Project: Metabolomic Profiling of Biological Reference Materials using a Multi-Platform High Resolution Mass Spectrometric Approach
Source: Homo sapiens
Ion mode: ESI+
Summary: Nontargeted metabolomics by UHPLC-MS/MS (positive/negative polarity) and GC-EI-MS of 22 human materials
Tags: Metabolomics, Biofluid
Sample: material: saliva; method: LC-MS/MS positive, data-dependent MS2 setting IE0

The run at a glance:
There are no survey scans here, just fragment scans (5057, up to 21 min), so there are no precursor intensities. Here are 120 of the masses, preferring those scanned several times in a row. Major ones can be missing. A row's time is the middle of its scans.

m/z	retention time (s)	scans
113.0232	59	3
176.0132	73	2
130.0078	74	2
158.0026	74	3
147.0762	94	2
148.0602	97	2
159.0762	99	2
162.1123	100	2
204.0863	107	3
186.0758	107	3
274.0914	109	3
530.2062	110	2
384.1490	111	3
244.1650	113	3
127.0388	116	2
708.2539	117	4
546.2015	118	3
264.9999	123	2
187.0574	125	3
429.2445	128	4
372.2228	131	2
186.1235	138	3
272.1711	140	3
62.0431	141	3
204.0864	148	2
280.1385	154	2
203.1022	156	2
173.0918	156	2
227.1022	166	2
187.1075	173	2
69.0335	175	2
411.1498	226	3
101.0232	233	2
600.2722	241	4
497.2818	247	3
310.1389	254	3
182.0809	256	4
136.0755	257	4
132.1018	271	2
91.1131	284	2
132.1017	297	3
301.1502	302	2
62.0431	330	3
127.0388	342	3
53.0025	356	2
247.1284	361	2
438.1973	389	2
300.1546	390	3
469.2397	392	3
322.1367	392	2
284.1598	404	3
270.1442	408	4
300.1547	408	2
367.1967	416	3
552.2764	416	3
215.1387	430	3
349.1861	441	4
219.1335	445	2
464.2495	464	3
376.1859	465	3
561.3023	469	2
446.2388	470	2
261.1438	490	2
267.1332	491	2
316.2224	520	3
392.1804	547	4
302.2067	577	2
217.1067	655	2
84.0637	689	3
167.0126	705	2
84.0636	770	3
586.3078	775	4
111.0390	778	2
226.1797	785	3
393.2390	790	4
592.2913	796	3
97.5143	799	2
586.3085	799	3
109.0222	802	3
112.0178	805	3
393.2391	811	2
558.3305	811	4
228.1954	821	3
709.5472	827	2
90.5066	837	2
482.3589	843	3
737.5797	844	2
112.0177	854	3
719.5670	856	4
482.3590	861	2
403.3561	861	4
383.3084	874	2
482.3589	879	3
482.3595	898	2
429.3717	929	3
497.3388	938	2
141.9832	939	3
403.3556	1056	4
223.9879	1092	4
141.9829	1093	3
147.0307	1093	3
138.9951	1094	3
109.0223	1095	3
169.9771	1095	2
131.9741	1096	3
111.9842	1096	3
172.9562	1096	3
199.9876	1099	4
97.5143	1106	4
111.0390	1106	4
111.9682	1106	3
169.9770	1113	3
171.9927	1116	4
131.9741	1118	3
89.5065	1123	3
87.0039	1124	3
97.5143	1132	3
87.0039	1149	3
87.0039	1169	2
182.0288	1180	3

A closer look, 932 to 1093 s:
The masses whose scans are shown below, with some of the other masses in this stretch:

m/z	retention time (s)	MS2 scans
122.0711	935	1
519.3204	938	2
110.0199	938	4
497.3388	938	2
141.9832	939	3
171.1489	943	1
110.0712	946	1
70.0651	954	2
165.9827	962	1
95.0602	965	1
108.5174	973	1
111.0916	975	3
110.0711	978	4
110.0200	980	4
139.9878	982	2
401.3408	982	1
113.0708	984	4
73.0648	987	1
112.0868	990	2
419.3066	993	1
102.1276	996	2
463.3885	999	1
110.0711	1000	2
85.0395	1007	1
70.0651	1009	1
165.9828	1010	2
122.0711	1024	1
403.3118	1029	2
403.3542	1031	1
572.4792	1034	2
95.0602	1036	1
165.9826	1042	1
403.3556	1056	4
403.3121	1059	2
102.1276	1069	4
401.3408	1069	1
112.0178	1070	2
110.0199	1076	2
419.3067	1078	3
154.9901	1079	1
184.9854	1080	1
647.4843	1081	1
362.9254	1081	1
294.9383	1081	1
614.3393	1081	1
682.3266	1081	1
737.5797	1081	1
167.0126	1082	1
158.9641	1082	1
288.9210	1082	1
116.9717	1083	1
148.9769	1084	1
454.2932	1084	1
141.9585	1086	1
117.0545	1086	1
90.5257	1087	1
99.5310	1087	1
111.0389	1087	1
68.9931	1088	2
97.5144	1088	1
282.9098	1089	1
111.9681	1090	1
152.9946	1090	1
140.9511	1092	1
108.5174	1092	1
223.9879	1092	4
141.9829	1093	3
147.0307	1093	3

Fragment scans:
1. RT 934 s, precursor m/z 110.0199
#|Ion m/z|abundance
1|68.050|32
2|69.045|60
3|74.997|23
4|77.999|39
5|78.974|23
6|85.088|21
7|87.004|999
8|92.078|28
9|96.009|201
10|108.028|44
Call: Reads as inorganic or metal-containing ion. This scan alone may not settle the call.

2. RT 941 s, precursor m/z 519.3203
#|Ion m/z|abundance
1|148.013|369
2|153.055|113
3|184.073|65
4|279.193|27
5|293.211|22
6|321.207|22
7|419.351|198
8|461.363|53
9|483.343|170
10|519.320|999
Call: Ion formula probably C29H49ClNaO4+.
Assigned peaks:
- 519.320: C29H49ClNaO4+ (precursor)
- 483.343: C29H48NaO4+ (loss of HCl)
- 461.363: C29H49O4+ (loss of ClNa)
- 321.207: C19H29O4+
- 293.211: C18H29O3+
- 279.193: C15H28NaO3+
- 153.055: C8H9O3+
- 148.013: C6H5NaO3+•

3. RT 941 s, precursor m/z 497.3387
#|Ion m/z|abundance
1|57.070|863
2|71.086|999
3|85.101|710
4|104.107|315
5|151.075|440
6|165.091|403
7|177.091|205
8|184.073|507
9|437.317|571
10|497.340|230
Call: Neutral losses: C2H4O2 to 437.317. Small ions: 151.075 C9H11O2+, 104.107 C5H14NO+, 85.101 C6H13+, 71.086 C5H11+, 57.070 C4H9+. Formula: undetermined. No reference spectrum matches.

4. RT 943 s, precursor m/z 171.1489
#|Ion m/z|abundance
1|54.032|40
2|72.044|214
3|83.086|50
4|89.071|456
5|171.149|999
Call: [M+H]+ of C9H18N2O; a weak lead is 3-Cyclohexyl-1,1-dimethylurea, CN(C)C(=O)NC1CCCCC1 or something close to it.
Assigned peaks:
- 171.149: C9H19N2O+ (precursor)
- 89.071: C3H9N2O+ (loss of C6H10)
- 83.086: C6H11+ (loss of C3H8N2O)
- 72.044: C3H6NO+ (loss of C6H13N)
Structure candidates for C9H18N2O [M+H]+, most likely first:
- 33% 3-Cyclohexyl-1,1-dimethylurea, CN(C)C(=O)NC1CCCCC1
- 67% none of these

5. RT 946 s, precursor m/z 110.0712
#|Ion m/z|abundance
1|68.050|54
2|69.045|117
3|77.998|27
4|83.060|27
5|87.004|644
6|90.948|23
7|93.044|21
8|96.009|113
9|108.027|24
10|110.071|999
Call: Ion C5H8N3+, likely [M+H]+ of C5H7N3; structure open.

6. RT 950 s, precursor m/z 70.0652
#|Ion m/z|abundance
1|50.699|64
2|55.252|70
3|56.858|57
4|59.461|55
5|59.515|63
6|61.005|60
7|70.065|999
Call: The ion is C4H8N+. May be an in-source fragment.

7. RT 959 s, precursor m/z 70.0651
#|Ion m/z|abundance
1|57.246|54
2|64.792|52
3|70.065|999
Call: The ion is C4H8N+. May be an in-source fragment.

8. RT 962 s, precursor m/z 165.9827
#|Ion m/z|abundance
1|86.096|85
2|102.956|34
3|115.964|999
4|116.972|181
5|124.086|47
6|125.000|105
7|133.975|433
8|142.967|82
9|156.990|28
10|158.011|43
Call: Reads as inorganic or metal-containing ion.

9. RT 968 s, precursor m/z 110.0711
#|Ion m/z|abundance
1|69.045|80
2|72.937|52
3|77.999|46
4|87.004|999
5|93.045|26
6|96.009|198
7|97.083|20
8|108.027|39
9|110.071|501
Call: Ion formula probably C5H8N3+. This scan alone may not settle the call. Some main peaks are unassigned, so the spectrum may be mixed.

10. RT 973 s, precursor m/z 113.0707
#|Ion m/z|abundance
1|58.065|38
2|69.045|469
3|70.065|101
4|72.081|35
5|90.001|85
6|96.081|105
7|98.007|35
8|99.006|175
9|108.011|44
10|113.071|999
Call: Ion C5H9N2O+, likely [M+H]+ of C5H8N2O; structure open.
Assigned peaks:
- 113.071: C5H9N2O+ (precursor)
- 70.065: C4H8N+ (loss of HNCO)
- 69.045: C3H5N2+ (loss of C2H4O)
- 58.065: C3H8N+ (loss of C2HNO)
Structure candidates for C5H8N2O [M+H]+, most likely first:
- 45% OCCn1ccnc1
- 55% none of these

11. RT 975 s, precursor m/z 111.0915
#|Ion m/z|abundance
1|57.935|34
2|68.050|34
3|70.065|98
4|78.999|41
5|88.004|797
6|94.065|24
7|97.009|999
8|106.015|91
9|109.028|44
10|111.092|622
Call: The ion is C6H11N2+. May be an in-source fragment. Some main peaks are unassigned, so the spectrum may be mixed.

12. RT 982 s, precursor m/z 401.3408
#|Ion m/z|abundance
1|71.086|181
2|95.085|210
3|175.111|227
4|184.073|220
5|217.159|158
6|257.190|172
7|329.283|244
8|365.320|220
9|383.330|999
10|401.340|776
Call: The ion is C27H45O2+.
Assigned peaks:
- 401.340: C27H45O2+ (precursor)
- 383.330: C27H43O+ (loss of H2O)
- 365.320: C27H41+ (loss of 2 H2O)
- 329.283: C23H37O+ (loss of C4H8O)
- 257.190: C18H25O+
- 217.159: C15H21O+
- 175.111: C12H15O+
- 95.085: C7H11+
- 71.086: C5H11+

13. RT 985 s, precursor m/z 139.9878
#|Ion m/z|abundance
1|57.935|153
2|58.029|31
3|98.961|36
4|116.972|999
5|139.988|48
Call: Reads as inorganic or metal-containing ion. This scan alone may not settle the call.

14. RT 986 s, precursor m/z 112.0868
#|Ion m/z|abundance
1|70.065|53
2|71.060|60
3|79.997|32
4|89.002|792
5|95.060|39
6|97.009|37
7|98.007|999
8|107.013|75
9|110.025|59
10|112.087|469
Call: Ion C5H10N3+, likely [M+H]+ of C5H9N3; structure open. Some main peaks are unassigned, so the spectrum may be mixed.

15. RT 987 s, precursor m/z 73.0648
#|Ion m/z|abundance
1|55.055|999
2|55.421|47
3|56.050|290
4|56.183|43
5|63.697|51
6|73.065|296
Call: Ion C4H9O+, likely [M+H]+ of C4H8O; structure open. Likely class: Organooxygen compounds.
Assigned peaks:
- 73.065: C4H9O+ (precursor)
- 55.055: C4H7+ (loss of H2O)
Structure candidates for C4H8O [M+H]+, most likely first:
- 29% 2-methylpropanal, CC(C)C=O
- 16% Butanone, CCC(C)=O
- 14% Butanal, CCCC=O
- 41% none of these

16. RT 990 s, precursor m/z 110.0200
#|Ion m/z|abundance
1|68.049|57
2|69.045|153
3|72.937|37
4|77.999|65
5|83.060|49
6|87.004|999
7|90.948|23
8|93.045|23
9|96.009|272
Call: Reads as inorganic or metal-containing ion. This scan alone may not settle the call.

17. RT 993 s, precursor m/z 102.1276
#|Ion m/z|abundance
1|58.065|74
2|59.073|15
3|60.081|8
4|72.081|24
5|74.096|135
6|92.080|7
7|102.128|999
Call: Likely Triethylamine, CCN(CC)CC (C6H15N, [M+H]+). Likely class: Organonitrogen compounds.
Assigned peaks:
- 102.128: C6H16N+ (precursor)
- 74.096: C4H12N+ (loss of C2H4)
- 72.081: C4H10N+ (loss of C2H6)
- 60.081: C3H10N+ (loss of C3H6)
- 58.065: C3H8N+ (loss of C3H8)
Structure candidates for C6H15N [M+H]+, most likely first:
- 76% Triethylamine, CCN(CC)CC
- 24% none of these

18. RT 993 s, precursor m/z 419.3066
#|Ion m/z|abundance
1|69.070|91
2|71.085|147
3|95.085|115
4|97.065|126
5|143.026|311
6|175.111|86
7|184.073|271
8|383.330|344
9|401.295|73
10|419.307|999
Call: Neutral losses: H2O to 401.295, HCl to 383.330. Small ions: 97.065 C6H9O+, 95.085 C7H11+, 71.085 C5H11+, 69.070 C5H9+. Formula: undetermined. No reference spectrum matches.

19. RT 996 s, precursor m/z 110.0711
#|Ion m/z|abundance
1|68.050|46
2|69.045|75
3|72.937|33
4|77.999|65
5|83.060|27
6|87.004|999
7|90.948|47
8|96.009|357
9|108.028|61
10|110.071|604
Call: Ion formula probably C5H8N3+. This scan alone may not settle the call. Some main peaks are unassigned, so the spectrum may be mixed.

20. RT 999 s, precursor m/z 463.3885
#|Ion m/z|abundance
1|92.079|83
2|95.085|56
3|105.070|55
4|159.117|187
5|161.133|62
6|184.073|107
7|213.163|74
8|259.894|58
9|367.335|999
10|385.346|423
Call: Ion formula probably C28H51N2O3+. Another ion of the same compound would help confirm this.
Assigned peaks:
- 385.346: C27H45O+ (loss of CH6N2O2)
- 367.335: C27H43+
- 213.163: C16H21+
- 161.133: C12H17+
- 159.117: C12H15+
- 105.070: C8H9+
- 95.085: C7H11+

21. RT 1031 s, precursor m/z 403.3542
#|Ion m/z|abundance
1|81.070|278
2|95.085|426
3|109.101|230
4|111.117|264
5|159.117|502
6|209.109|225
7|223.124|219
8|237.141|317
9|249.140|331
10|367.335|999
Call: Small ions: 159.117 C12H15+, 111.117 C8H15+, 109.101 C8H13+, 95.085 C7H11+, 81.070 C6H9+. Formula: undetermined. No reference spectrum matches.

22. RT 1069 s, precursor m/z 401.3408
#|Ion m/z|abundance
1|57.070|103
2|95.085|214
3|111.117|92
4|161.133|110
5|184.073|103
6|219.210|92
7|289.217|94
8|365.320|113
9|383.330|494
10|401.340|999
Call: The ion is C27H45O2+.
Assigned peaks:
- 401.340: C27H45O2+ (precursor)
- 383.330: C27H43O+ (loss of H2O)
- 365.320: C27H41+ (loss of 2 H2O)
- 219.210: C16H27+
- 161.133: C12H17+
- 111.117: C8H15+
- 95.085: C7H11+
- 57.070: C4H9+

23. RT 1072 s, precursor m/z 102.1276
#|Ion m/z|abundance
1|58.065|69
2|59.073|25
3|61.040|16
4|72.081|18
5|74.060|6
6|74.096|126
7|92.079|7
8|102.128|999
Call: The ion is C6H16N+. Likely class: Organonitrogen compounds.
Assigned peaks:
- 102.128: C6H16N+ (precursor)
- 74.096: C4H12N+ (loss of C2H4)
- 72.081: C4H10N+ (loss of C2H6)
- 58.065: C3H8N+ (loss of C3H8)

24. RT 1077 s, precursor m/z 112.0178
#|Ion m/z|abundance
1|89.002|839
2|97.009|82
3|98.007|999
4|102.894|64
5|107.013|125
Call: Reads as inorganic or metal-containing ion. This scan alone may not settle the call.

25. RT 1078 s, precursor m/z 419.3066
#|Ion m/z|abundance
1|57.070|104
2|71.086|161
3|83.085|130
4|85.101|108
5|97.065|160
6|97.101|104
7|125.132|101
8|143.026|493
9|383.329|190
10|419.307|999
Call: Ion C27H44ClO+, likely [M+H]+ of C27H43ClO; structure open.
Assigned peaks:
- 419.307: C27H44ClO+ (precursor)
- 383.329: C27H43O+ (loss of HCl)
- 143.026: C7H8ClO+
- 125.132: C9H17+
- 97.101: C7H13+
- 97.065: C6H9O+
- 85.101: C6H13+
- 83.085: C6H11+
- 71.086: C5H11+
- 57.070: C4H9+
Structure candidates for C27H43ClO [M+H]+, most likely first:
- 33% CC(C)CCCC(C)C1CCC2C3CC(Cl)C4=CC(=O)CCC4(C)C3CCC12C
- 67% none of these

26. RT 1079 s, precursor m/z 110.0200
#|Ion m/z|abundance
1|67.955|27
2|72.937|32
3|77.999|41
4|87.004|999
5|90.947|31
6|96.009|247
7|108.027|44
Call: Reads as inorganic or metal-containing ion.

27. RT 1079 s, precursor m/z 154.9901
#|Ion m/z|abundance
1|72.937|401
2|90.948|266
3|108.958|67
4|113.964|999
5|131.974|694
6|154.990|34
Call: Reads as inorganic or metal-containing ion.

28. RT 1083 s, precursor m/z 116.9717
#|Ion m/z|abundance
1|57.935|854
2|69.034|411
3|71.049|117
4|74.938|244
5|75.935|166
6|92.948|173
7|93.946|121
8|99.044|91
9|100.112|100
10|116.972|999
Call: Reads as inorganic or metal-containing ion.

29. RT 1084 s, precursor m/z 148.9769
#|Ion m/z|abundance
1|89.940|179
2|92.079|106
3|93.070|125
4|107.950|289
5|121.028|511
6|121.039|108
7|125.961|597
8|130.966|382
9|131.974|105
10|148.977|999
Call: Reads as iron adduct ion (FeC2H7NO3+).

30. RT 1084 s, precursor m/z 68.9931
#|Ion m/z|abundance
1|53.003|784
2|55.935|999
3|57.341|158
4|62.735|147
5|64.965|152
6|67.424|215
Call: Reads as inorganic or metal-containing ion. This scan alone may not settle the call.

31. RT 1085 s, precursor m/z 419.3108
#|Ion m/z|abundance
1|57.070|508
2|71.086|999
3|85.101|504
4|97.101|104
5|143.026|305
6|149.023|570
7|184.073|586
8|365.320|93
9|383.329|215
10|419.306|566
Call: Small ions: 97.101 C7H13+, 85.101 C6H13+, 71.086 C5H11+, 57.070 C4H9+. Formula: undetermined. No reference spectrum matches.

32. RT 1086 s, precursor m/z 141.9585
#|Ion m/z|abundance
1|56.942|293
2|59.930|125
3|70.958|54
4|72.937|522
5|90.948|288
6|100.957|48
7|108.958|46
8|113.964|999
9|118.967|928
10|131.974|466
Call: Reads as inorganic or metal-containing ion.

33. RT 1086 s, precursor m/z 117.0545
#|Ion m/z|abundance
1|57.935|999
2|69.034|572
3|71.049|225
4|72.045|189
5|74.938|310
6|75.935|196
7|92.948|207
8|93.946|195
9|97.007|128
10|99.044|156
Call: Ion C5H9O3+, likely [M+H]+ of C5H8O3; structure open. Some main peaks are unassigned, so the spectrum may be mixed.

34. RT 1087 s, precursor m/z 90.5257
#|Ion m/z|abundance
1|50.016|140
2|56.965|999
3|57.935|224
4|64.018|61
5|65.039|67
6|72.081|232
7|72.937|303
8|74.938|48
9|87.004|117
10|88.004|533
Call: Formula: undetermined. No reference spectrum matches.

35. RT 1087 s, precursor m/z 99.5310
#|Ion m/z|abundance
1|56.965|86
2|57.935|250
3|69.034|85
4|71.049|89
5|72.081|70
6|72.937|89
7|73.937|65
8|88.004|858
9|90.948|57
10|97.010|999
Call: Formula: undetermined. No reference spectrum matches.

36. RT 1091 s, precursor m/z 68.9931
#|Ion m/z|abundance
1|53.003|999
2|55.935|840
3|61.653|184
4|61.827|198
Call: Reads as inorganic or metal-containing ion. This scan alone may not settle the call.

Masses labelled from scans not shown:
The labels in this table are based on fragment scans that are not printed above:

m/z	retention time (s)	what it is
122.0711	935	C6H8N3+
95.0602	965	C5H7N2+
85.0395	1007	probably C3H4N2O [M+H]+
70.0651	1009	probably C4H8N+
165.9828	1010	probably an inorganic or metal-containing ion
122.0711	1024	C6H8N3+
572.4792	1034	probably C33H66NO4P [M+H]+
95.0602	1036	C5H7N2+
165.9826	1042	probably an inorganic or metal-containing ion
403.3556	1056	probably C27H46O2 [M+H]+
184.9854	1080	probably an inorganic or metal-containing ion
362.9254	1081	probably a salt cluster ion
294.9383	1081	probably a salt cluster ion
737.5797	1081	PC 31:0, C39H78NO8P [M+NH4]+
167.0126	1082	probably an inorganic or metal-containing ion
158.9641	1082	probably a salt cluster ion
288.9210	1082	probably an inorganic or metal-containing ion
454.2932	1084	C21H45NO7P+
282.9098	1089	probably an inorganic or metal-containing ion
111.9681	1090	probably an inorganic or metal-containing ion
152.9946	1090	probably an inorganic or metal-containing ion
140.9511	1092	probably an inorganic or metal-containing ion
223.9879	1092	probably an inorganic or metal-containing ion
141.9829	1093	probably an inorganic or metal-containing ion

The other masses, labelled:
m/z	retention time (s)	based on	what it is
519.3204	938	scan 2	tentatively C29H49ClNaO4+
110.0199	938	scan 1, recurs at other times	probably an inorganic or metal-containing ion (perhaps background, or a peak's tail)
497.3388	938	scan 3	no label
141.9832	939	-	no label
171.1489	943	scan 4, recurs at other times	tentatively 3-Cyclohexyl-1,1-dimethylurea or an isomer, C9H18N2O [M+H]+ (perhaps background, or a peak's tail)
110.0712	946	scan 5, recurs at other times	probably C5H7N3 [M+H]+ (perhaps background, or a peak's tail)
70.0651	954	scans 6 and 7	probably C4H8N+
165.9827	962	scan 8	probably an inorganic or metal-containing ion
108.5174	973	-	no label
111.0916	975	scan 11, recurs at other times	probably C6H11N2+ (the spectrum may be mixed) (perhaps background, or a peak's tail)
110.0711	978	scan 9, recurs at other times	tentatively C5H8N3+ (the spectrum may be mixed) (perhaps background, or a peak's tail)
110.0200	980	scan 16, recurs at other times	probably an inorganic or metal-containing ion (perhaps background, or a peak's tail)
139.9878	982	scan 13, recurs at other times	probably an inorganic or metal-containing ion (perhaps background, or a peak's tail)
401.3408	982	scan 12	C27H45O2+
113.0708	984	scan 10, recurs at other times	probably C5H8N2O [M+H]+ (perhaps background, or a peak's tail)
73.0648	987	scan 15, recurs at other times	probably C4H8O [M+H]+ (perhaps background, or a peak's tail)
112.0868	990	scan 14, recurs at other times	probably C5H9N3 [M+H]+ (the spectrum may be mixed) (perhaps background, or a peak's tail)
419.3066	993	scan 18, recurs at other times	no label (perhaps background, or a peak's tail)
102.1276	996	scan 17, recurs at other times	likely Triethylamine, C6H15N [M+H]+, usually a lab contaminant (perhaps background, or a peak's tail)
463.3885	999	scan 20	tentatively C28H51N2O3+
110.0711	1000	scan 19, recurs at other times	tentatively C5H8N3+ (the spectrum may be mixed) (perhaps background, or a peak's tail)
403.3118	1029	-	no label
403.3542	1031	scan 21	no label
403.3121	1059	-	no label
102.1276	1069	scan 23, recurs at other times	C6H16N+ (perhaps background, or a peak's tail)
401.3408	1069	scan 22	C27H45O2+
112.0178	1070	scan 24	probably an inorganic or metal-containing ion
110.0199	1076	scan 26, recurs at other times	probably an inorganic or metal-containing ion (perhaps background, or a peak's tail)
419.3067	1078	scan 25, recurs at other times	probably C27H43ClO [M+H]+ (perhaps background, or a peak's tail)
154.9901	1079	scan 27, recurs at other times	probably an inorganic or metal-containing ion (perhaps background, or a peak's tail)
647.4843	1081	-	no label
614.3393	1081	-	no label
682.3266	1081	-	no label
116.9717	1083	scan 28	probably an inorganic or metal-containing ion
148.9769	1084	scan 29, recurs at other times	probably an iron adduct ion (perhaps background, or a peak's tail)
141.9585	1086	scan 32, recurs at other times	probably an inorganic or metal-containing ion (perhaps background, or a peak's tail)
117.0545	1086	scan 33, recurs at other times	probably C5H8O3 [M+H]+ (the spectrum may be mixed) (perhaps background, or a peak's tail)
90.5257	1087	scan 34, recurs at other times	no label (perhaps background, or a peak's tail)
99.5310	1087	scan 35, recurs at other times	no label (perhaps background, or a peak's tail)
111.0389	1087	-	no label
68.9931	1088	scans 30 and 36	probably an inorganic or metal-containing ion
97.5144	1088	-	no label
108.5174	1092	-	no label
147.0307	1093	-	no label